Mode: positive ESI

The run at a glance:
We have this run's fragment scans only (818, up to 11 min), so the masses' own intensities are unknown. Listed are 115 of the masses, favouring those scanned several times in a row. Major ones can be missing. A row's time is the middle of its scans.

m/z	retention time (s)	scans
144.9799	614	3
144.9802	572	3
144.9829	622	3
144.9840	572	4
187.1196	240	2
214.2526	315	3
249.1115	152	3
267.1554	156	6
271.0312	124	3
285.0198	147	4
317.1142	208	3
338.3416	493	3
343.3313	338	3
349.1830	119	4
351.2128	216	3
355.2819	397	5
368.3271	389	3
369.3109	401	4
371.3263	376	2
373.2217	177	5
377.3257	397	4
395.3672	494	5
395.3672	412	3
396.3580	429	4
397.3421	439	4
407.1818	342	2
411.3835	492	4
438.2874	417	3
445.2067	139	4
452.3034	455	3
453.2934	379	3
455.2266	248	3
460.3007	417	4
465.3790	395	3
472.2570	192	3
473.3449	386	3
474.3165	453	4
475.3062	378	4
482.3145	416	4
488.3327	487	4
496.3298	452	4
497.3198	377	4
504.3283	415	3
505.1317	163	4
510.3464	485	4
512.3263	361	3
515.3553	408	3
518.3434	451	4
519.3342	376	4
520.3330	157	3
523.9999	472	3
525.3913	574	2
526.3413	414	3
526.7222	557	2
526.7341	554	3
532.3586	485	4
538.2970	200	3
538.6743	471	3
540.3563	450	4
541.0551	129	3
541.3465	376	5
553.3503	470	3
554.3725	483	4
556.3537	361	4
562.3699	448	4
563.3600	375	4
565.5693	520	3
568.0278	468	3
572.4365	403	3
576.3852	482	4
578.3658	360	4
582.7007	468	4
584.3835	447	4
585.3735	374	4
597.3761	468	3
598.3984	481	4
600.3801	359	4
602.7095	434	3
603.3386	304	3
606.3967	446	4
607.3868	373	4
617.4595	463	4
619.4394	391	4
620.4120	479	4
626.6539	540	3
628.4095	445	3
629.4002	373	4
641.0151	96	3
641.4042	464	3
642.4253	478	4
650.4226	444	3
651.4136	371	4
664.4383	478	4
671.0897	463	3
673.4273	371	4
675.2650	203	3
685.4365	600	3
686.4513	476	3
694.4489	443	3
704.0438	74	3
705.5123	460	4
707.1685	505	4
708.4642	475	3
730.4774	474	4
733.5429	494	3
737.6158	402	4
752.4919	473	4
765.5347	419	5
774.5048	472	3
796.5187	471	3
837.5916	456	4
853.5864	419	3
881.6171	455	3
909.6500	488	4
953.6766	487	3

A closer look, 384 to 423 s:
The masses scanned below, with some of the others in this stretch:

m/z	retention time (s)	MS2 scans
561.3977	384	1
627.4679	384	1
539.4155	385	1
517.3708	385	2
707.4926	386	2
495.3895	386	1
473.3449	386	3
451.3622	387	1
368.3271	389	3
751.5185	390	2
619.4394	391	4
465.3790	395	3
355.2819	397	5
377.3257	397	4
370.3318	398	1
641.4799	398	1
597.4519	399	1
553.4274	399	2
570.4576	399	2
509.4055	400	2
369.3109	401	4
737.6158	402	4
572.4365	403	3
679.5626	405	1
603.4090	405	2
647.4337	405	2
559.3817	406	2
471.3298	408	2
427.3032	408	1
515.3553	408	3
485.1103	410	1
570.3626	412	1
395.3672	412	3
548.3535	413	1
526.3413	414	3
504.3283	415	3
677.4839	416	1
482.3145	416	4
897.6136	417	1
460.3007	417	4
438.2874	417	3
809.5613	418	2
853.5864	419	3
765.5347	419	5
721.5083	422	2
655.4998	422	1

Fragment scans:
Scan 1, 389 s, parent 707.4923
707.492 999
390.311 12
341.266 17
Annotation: Tentative composition C46H69NaO2P+. This scan alone may not settle the call.

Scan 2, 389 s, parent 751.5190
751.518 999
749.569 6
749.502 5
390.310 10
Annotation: Tentative composition C43H77O6P2+. This scan alone may not settle the call.

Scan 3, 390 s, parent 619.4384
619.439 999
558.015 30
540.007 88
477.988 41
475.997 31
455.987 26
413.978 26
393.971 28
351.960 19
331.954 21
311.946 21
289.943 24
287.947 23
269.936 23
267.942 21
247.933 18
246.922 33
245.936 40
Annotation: Tentative composition C31H64NaO10+. This ion alone may not settle the call.

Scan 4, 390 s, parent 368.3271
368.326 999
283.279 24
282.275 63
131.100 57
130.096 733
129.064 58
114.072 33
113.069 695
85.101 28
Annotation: Tentative composition C21H42N3O2+. This ion alone may not settle the call.

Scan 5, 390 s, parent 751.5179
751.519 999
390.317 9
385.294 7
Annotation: Tentative composition C43H77O6P2+. This scan alone may not settle the call. (p = 0.70)

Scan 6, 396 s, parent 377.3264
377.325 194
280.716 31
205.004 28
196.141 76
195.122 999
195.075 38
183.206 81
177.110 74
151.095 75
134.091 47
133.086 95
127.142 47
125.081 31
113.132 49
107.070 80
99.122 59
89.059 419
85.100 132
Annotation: Likely formula C21H44O5 ([M+H]+, ion C21H45O5+). This scan alone may not settle the call. (p = 0.76).
Chance of each structure for C21H44O5 [M+H]+: 2-[2-[2-(2-tridecoxyethoxy)ethoxy]ethoxy]ethanol, CCCCCCCCCCCCCOCCOCCOCCOCCO (0.28); 1-[2-[2-[2-(2-pentoxyethoxy)ethoxy]ethoxy]ethoxy]octane, CCCCCCCCOCCOCCOCCOCCOCCCCC (0.03); 1-[2-[2-[2-(2-hexoxyethoxy)ethoxy]ethoxy]ethoxy]heptane, CCCCCCCOCCOCCOCCOCCOCCCCCC (0.03); other (0.66)
Peak formulas, by exact mass: 377.325 C21H45O5+ (precursor); 195.122 C8H19O5+ (loss of C13H26); 113.132 C8H17+; 107.070 C4H11O3+; 85.100 C6H13+

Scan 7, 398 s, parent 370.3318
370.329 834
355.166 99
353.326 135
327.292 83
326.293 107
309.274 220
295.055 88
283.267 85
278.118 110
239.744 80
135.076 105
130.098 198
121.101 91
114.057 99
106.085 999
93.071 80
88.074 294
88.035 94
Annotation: Tentative composition C22H44NO3+.

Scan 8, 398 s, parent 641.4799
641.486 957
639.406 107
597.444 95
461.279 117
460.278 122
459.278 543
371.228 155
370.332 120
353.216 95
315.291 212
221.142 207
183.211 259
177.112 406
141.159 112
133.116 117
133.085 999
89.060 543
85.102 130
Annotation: Tentative composition C33H69O11+. This scan alone may not settle the call.

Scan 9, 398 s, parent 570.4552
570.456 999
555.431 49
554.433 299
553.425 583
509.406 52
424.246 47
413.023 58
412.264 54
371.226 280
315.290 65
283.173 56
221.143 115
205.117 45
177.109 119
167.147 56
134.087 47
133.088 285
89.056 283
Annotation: Composition C29H64NO9+; not identified further. This scan alone may not settle the call.

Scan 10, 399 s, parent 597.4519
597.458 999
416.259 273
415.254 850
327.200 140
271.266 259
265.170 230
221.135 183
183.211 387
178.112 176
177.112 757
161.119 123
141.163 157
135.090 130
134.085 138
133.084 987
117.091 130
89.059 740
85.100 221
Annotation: By mass alone: 141.163 C10H21+, 117.091 C6H13O2+. No confident formula. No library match.

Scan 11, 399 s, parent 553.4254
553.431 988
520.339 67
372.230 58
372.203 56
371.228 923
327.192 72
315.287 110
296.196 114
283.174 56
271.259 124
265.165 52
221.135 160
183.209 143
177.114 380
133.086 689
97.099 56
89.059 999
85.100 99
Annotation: By mass alone: 133.086 C6H13O3+, 85.100 C6H13+. No confident formula. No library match.

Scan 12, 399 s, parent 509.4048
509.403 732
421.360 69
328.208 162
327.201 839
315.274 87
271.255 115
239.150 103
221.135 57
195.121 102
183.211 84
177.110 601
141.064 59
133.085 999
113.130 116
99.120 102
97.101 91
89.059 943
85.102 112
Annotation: Likely formula C27H56O8 ([M+H]+, ion C27H57O8+). This scan alone may not settle the call. (p = 0.77).
Chance of each structure for C27H56O8 [M+H]+: CCCCCCCCCCCCCOCCOCCOCCOCCOCCOCCOCCO (0.30); CCCCCCCC(CCCCC)OCCOCCOCCOCCOCCOCCOCCO (0.03); other (0.67)
Peak formulas, by exact mass: 509.403 C27H57O8+ (precursor); 327.201 C14H31O8+ (loss of C13H26); 183.211 C13H27+; 97.101 C7H13+

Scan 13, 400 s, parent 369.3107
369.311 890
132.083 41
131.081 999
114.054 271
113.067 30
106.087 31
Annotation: Composition C21H41N2O3+; not identified further. This scan alone may not settle the call. (p = 0.90).
Chance of each structure for C21H40N2O3 [M+H]+: N-[3-(oxaldehydoylamino)propyl]hexadecanamide, CCCCCCCCCCCCCCCC(=O)NCCCNC(=O)C=O (0.15); other (0.85)
Peak formulas, by exact mass: 369.311 C21H41N2O3+ (precursor); 131.081 C5H11N2O2+

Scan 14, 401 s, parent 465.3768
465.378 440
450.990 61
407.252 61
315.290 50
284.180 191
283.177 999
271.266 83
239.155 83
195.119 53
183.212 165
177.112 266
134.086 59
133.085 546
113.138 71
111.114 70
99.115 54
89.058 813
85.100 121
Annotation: Tentative composition C25H53O7+. This scan alone may not settle the call.

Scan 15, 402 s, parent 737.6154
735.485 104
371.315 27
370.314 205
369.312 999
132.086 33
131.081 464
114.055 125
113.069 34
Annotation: Tentative composition C42H81N4O6+. (p = 0.87).
Peak formulas, by exact mass: 369.312 C21H41N2O3+; 131.081 C5H11N2O2+; 114.055 C5H8NO2+

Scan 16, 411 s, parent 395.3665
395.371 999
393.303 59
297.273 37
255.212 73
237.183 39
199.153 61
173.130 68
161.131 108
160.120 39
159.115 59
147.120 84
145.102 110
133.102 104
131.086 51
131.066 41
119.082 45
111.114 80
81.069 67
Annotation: By mass alone: 131.086 C10H11+, 81.069 C6H9+. No confident formula. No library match.

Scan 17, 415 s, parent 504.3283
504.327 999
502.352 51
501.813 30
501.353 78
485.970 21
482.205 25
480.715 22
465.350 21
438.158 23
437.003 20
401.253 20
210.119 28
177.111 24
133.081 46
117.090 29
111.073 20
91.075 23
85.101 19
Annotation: By mass alone: 91.075 C4H11O2+, 85.101 C6H13+. No confident formula. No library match.

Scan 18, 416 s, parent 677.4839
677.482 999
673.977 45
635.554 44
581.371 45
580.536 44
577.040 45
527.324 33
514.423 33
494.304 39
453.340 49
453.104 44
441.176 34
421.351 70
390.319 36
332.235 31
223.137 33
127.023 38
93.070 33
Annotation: Tentative composition C34H70NaO11+. This ion alone may not settle the call.

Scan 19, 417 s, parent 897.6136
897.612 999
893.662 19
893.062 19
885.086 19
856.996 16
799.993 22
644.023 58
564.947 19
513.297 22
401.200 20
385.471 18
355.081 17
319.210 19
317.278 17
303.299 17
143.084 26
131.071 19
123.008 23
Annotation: Tentative composition C44H90NaO16+. This ion alone may not settle the call.

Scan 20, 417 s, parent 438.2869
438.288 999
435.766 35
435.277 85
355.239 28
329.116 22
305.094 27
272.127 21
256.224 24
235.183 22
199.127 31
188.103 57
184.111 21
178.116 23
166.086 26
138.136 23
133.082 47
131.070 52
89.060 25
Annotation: By mass alone: 131.070 C6H11O3+, 89.060 C4H9O2+. No confident formula. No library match.

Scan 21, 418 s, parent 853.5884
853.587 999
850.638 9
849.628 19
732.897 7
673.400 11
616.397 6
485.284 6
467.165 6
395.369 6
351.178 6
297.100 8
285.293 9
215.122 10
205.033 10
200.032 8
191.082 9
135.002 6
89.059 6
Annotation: Tentative composition C42H86NaO15+. This ion alone may not settle the call.

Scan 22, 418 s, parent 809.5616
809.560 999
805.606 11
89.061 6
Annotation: Tentative composition C40H82NaO14+. This ion alone may not settle the call.

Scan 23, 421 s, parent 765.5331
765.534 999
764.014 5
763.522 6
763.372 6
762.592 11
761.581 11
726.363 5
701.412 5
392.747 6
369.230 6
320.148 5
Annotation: Tentative composition C38H78NaO13+. This ion alone may not settle the call.

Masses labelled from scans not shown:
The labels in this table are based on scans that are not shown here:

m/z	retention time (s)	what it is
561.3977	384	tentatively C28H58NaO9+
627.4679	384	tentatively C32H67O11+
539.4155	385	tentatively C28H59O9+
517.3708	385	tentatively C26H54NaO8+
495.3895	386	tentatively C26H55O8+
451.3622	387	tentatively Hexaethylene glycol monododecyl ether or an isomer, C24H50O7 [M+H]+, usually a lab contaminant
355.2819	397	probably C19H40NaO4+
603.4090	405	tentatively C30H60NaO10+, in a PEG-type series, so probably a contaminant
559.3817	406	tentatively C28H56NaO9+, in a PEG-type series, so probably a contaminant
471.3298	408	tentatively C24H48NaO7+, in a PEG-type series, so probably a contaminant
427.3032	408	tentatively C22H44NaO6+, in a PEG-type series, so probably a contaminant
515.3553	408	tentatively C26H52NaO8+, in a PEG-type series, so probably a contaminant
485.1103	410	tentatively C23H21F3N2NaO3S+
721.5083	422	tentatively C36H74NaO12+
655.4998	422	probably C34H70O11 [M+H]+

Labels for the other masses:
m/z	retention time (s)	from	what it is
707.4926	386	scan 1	tentatively C46H69NaO2P+
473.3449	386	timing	probably [M+Na]+ of the molecule that gives 451.3622 (tentatively Hexaethylene glycol monododecyl ether or an isomer), usually a lab contaminant
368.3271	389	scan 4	tentatively C21H42N3O2+
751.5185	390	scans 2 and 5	tentatively C43H77O6P2+
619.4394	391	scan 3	tentatively C31H64NaO10+
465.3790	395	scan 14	tentatively C25H53O7+
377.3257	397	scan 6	probably C21H44O5 [M+H]+
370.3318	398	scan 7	tentatively C22H44NO3+
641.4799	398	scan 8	tentatively C33H69O11+
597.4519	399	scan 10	no label
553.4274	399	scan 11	no label
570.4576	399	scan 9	probably C29H64NO9+
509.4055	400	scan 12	probably C27H56O8 [M+H]+
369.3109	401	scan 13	probably C21H41N2O3+
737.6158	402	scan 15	tentatively C42H81N4O6+
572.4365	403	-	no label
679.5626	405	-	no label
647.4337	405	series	probably an ethoxylated polymer, one of a series with steps of C2H4O
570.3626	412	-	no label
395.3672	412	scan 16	no label
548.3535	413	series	probably an ethoxylated polymer, one of a series with steps of C2H4O
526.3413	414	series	probably an ethoxylated polymer, one of a series with steps of C2H4O
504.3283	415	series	probably an ethoxylated polymer, one of a series with steps of C2H4O
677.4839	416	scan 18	tentatively C34H70NaO11+
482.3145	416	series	probably an ethoxylated polymer, one of a series with steps of C2H4O
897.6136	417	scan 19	tentatively C44H90NaO16+
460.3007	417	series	probably an ethoxylated polymer, one of a series with steps of C2H4O
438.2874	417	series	probably an ethoxylated polymer, one of a series with steps of C2H4O
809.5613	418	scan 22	tentatively C40H82NaO14+
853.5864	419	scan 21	tentatively C42H86NaO15+
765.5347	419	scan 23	tentatively C38H78NaO13+

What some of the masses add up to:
- At 387 s, 2 masses probably come from one molecule, tentatively Hexaethylene glycol monododecyl ether or an isomer (C24H50O7), usually a lab contaminant: 451.3622 [M+H]+ and 473.3449 [M+Na]+.